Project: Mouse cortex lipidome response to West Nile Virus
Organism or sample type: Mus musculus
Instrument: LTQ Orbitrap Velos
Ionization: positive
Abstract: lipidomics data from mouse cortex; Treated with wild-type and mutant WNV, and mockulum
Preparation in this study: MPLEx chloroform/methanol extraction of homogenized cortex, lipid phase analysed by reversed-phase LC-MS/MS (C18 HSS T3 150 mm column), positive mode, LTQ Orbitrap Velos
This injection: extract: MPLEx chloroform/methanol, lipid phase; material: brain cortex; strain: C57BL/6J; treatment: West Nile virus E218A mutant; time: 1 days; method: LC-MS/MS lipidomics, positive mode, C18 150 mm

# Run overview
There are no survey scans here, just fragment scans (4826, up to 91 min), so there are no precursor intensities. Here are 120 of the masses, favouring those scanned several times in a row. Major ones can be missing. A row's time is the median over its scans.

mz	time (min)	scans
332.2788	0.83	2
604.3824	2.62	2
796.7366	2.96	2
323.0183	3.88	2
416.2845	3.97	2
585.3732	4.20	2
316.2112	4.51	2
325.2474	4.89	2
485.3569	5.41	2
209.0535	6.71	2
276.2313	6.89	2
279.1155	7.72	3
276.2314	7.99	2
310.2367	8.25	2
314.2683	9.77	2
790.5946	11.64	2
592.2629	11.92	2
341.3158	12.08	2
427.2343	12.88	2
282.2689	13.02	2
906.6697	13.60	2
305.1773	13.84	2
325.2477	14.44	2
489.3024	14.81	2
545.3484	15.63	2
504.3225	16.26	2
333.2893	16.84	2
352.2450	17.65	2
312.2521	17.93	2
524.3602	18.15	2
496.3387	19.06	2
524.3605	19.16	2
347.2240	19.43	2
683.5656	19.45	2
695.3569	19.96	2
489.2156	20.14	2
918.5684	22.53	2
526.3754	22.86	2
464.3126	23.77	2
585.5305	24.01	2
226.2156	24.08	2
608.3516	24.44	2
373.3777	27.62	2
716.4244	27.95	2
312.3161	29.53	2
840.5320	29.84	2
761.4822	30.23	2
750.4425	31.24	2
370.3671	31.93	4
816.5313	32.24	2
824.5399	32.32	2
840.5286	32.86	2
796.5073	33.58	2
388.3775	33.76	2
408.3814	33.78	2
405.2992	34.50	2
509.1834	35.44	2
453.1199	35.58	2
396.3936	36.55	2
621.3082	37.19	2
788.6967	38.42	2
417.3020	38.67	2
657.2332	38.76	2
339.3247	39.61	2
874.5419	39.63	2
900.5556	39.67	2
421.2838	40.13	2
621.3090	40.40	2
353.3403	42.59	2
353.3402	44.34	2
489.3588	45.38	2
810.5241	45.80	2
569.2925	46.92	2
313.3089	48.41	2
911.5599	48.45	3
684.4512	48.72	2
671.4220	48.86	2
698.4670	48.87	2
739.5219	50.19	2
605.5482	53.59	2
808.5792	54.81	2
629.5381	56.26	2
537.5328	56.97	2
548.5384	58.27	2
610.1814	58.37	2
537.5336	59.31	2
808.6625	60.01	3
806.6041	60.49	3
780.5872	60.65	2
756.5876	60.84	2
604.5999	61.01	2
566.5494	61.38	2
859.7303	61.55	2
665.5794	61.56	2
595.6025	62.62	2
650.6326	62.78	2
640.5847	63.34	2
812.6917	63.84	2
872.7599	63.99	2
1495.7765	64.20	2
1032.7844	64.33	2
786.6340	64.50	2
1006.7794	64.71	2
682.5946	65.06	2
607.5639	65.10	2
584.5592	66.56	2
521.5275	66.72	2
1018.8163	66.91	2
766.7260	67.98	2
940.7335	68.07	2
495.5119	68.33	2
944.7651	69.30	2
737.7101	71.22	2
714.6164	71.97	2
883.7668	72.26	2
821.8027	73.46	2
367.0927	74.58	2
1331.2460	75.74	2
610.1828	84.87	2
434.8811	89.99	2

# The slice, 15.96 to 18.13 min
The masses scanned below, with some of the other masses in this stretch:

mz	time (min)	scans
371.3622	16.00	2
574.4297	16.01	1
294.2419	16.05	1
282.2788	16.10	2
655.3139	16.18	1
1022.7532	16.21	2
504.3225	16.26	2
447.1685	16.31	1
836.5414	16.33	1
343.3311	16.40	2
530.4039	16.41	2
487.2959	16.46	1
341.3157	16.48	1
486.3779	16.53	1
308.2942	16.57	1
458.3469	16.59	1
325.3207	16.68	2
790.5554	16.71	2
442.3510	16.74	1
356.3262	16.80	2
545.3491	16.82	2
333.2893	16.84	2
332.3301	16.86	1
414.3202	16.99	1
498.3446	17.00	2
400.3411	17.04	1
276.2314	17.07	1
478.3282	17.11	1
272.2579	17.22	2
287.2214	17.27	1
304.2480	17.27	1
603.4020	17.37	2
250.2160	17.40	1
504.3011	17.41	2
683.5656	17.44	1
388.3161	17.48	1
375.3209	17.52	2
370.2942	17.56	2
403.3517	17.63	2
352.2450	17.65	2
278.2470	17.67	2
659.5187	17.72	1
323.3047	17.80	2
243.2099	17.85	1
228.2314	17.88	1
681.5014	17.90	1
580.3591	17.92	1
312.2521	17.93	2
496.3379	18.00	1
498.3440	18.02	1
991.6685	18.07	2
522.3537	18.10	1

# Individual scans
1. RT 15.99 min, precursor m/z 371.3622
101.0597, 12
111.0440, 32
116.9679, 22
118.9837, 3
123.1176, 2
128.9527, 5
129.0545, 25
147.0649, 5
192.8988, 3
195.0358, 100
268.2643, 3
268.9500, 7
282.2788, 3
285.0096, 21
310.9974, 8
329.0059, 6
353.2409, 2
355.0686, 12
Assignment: By mass alone: 129.0545 C6H9O3+, 111.0440 C6H7O2+, 101.0597 C5H9O2+. No formula scored well. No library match.

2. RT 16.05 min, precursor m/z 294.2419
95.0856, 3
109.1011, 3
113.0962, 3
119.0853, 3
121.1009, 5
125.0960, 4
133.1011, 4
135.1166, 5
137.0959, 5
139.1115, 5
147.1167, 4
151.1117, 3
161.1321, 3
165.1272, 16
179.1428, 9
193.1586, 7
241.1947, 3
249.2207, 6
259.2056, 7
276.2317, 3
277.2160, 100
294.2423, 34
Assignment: Assigned product ions: 277.2160 C18H29O2+, 259.2056 C18H27O+, 249.2207 C17H29O+, 193.1586 C13H21O+, 179.1428 C12H19O+, 165.1272 C11H17O+. Composition C18H32NO2+; not identified further. Confidence 1.00.

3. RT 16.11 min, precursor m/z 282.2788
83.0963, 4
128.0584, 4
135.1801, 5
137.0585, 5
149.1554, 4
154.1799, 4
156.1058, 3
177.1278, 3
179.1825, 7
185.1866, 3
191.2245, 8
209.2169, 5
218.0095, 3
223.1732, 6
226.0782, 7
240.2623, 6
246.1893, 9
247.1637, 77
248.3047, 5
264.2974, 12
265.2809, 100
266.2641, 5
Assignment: Tentative composition C18H36NO+. Much of the strong signal is not assigned to this ion.

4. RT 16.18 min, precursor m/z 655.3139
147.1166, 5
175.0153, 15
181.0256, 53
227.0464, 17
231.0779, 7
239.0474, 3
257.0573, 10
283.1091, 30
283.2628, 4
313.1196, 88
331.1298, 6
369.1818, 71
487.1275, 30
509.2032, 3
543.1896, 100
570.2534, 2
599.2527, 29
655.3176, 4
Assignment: Precursor loses C4H8 to 599.2527. Candidate ion formulas, none certain: C40H44N2NaO5+, score 0.20. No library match.

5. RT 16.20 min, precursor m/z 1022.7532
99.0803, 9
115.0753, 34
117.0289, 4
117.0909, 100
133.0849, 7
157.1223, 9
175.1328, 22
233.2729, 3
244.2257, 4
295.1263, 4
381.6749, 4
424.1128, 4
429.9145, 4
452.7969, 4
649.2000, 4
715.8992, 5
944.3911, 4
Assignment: Fragments: 117.0909 C6H13O2+, 115.0753 C6H11O2+. [M+NH4]+ of C51H104O18; best candidate, uncertain: CC(O)COC(C)COC(C)COC(C)COC(C)COC(C)COC(C)COC(C)COC(C)COC(C)COC(C)COC(C)COC(C)COC(C)COC(C)COC(C)COC(C)CO. Confidence 0.57.
Ranked candidates for C51H104O18 [M+NH4]+:
CC(O)COC(C)COC(C)COC(C)COC(C)COC(C)COC(C)COC(C)COC(C)COC(C)COC(C)COC(C)COC(C)COC(C)COC(C)COC(C)COC(C)CO (0.57)
none of these (0.43)

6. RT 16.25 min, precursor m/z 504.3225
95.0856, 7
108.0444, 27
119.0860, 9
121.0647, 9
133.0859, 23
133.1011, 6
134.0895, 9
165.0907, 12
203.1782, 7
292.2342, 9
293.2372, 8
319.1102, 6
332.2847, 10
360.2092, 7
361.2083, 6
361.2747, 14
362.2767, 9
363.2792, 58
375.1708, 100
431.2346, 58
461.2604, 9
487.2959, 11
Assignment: Precursor loses NH3 to 487.2959. By mass alone: 133.0859 C6H13O3+, 121.0647 C8H9O+, 119.0860 C9H11+, 108.0444 C6H6NO+, 95.0856 C7H11+. Often a marker: 133.0859 (polyethylene glycol unit); isomers are possible. No formula scored well. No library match.

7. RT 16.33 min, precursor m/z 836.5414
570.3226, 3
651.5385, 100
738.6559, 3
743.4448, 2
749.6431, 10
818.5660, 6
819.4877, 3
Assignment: Fragments are those of a phosphatidylserine. Mass fits PS 40:6, C46H78NO10P, as [M+H]+. Only the total of carbons and double bonds is known.

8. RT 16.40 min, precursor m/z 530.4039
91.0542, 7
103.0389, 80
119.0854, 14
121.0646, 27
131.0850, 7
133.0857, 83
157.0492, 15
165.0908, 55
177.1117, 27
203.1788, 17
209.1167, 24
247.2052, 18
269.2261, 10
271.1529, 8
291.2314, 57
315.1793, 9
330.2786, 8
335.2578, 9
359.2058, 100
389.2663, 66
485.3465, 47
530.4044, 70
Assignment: Precursor loses C2H7N to 485.3465. Fragments: 359.2058 C18H31O7+, 103.0389 C4H7O3+. Likely formula C29H52O7 ([M+NH4]+, ion C29H56NO7+). Confidence 0.89.
Ranked candidates for C29H52O7 [M+NH4]+:
CCCCCCCCCc1ccc(OCCOCCOCCOCCOCCOCCOCC)cc1 (0.10)
CCCCCCCCC(C)(C)c1ccc(OCCOCCOCCOCCOCCOCCO)cc1 (in silico) (0.03)
none of these (0.87)

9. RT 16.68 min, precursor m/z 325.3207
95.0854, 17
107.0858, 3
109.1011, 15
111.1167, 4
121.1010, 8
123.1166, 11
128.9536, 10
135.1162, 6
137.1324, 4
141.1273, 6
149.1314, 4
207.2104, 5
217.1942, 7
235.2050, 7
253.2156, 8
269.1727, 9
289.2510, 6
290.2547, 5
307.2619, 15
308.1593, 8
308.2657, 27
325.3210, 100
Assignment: By mass alone: 141.1273 C9H17O+, 123.1166 C9H15+, 121.1010 C9H13+, 109.1011 C8H13+, 95.0854 C7H11+. No formula scored well. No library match.

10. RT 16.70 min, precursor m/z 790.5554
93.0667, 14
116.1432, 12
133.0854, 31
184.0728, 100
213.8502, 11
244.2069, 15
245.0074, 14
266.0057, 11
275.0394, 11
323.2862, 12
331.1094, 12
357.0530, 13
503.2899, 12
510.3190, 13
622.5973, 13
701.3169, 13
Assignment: Fragment formulas: 244.2069 C17H26N+, 184.0728 C5H15NO4P+. Tentative composition C42H81NO10P+. Confidence 0.77. Likely class: Glycerophospholipids.

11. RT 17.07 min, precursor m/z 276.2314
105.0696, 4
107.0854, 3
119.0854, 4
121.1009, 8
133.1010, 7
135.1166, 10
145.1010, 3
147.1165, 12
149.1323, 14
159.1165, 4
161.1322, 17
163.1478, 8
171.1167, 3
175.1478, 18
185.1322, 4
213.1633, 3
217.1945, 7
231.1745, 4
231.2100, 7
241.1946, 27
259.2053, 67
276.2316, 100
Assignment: Assigned ions: 259.2053 C18H27O+, 241.1946 C18H25+, 175.1478 C13H19+. Composition C18H30NO+; not identified further. Confidence 0.98.

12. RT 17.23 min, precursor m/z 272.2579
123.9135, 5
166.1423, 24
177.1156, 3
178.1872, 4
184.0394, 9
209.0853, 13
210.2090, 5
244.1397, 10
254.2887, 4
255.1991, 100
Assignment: Tentative composition C16H34NO2+. Much of the strong signal is not assigned to this ion.

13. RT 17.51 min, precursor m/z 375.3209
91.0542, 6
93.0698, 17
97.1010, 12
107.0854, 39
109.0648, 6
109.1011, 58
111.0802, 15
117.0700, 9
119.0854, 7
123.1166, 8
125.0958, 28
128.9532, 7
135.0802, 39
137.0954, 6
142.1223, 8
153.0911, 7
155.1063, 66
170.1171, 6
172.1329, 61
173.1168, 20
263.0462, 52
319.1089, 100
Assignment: By mass alone: 155.1063 C9H15O2+, 135.0802 C9H11O+, 109.1011 C8H13+, 107.0854 C8H11+, 93.0698 C7H9+. No formula scored well. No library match.

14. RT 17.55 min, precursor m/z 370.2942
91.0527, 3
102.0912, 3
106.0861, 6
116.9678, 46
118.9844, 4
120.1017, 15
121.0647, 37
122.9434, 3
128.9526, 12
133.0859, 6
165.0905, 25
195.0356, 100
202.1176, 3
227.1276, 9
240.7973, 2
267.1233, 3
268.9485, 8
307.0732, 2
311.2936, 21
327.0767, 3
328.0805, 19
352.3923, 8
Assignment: Assigned product ions: 311.2936 C20H39O2+, 227.1276 C12H19O4+, 165.0905 C10H13O2+, 121.0647 C8H9O+. Likely formula C21H36O4 ([M+NH4]+, ion C21H40NO4+).

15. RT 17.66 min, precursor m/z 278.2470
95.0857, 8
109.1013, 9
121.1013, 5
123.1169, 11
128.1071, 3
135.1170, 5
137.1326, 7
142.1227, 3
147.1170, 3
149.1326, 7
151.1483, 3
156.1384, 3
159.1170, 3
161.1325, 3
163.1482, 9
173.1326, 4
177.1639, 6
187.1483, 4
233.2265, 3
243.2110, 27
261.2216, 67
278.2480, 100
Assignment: Peaks explained: 261.2216 C18H29O+, 243.2110 C18H27+, 123.1169 C9H15+, 109.1013 C8H13+. Composition C18H32NO+; not identified further. Confidence 0.98.

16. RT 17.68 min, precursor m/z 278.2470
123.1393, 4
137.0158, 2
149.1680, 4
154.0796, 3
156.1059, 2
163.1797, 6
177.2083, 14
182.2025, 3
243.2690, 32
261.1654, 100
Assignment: Composition C18H32NO+; not identified further. A better scan would help confirm this. Much of the strong signal is not assigned to this ion.

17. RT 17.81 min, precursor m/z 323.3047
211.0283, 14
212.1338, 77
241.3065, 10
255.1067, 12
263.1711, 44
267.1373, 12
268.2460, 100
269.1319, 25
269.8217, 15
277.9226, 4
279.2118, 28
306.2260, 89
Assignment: Composition C20H39N2O+; not identified further. A better scan would help confirm this. Much of the strong signal is not assigned to this ion.

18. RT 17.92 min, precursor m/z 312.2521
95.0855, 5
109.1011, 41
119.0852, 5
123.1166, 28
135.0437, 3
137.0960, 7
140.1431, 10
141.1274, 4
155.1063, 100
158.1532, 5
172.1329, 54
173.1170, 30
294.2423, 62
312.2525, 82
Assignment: Fragments: 294.2423 C18H32NO2+, 173.1170 C9H17O3+, 172.1329 C9H18NO2+, 155.1063 C9H15O2+, 123.1166 C9H15+, 109.1011 C8H13+. Likely formula C18H33NO3 ([M+H]+, ion C18H34NO3+). Confidence 0.85.

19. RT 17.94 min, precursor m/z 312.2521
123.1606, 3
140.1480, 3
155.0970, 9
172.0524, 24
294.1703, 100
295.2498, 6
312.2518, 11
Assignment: Tentative composition C18H34NO3+. Much of the strong signal is not assigned to this ion.

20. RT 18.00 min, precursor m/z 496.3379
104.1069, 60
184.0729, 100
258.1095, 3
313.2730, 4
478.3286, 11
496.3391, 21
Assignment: Assigned ions: 478.3286 C24H49NO6P+, 184.0729 C5H15NO4P+, 104.1069 C5H14NO+. lysophosphatidylcholine; LPC 16:0; C24H50NO7P; [M+H]+.

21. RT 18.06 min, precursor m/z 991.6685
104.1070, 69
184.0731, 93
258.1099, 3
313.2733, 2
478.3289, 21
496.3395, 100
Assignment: Appears at about the same time as scan 20, and together they fit one molecule, C24H50NO7P, as [M+H]+ there and [2M+H]+ here. That would make the ion C48H101N2O14P2+.

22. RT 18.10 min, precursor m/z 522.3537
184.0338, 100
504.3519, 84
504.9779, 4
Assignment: Tentative composition C26H53NO7P+. This ion alone may not settle the call. Much of the strong signal is not assigned to this ion.

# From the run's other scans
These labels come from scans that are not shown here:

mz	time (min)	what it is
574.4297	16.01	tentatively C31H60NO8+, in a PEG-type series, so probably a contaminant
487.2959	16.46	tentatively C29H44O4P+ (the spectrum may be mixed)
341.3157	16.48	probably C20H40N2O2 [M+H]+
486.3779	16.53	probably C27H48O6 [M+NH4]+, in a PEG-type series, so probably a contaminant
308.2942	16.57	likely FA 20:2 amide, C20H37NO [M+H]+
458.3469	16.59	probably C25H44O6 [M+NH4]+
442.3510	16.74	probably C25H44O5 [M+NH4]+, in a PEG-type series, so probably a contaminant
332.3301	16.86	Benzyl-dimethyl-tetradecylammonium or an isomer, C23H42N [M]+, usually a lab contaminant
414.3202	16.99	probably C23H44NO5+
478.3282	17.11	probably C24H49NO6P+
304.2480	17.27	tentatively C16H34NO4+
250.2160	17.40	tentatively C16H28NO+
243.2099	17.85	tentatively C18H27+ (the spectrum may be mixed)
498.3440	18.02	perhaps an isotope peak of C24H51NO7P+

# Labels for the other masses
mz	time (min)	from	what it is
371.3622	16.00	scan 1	unknown
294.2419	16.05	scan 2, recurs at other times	C18H32NO2+ (perhaps background, or a peak's tail)
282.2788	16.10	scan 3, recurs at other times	tentatively C18H36NO+ (the spectrum may be mixed) (perhaps background, or a peak's tail)
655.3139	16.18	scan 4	unknown
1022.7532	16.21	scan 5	tentatively CC(O)COC(C)COC(C)COC(C)COC(C)COC(C)COC(C)COC(C)COC(C)COC(C)COC(C)COC(C)COC(C)COC(C)COC(C)COC(C)COC(C)CO, C51H104O18 [M+NH4]+, usually a lab contaminant
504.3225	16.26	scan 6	unknown
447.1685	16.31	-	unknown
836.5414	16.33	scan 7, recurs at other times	PS 40:6, C46H78NO10P [M+H]+ (perhaps background, or a peak's tail)
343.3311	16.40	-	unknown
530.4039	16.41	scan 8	probably C29H52O7 [M+NH4]+, in a PEG-type series, so probably a contaminant
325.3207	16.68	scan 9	unknown
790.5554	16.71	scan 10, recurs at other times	tentatively C42H81NO10P+ (perhaps background, or a peak's tail)
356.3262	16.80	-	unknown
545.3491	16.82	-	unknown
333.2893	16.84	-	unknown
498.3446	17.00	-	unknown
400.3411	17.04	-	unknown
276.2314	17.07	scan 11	C18H30NO+
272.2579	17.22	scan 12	tentatively C16H34NO2+ (the spectrum may be mixed)
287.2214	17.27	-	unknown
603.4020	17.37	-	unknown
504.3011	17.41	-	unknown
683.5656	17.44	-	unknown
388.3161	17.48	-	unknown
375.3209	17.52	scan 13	unknown
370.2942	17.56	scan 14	probably C21H36O4 [M+NH4]+
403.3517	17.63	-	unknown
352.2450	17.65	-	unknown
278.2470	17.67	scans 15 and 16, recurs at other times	C18H32NO+ (perhaps background, or a peak's tail)
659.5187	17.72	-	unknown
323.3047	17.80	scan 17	probably C20H39N2O+ (the spectrum may be mixed)
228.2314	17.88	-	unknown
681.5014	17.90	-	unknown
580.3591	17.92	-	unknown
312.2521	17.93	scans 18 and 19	probably C18H33NO3 [M+H]+
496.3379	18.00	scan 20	LPC 16:0, C24H50NO7P [M+H]+
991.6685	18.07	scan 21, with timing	probably [2M+H]+ of the molecule that gives 496.3379 (LPC 16:0)
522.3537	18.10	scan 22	tentatively C26H53NO7P+ (the spectrum may be mixed)

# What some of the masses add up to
- At 18.00 min, 2 masses probably come from one molecule, LPC 16:0 (C24H50NO7P): 496.3379 [M+H]+ and 991.6685 [2M+H]+.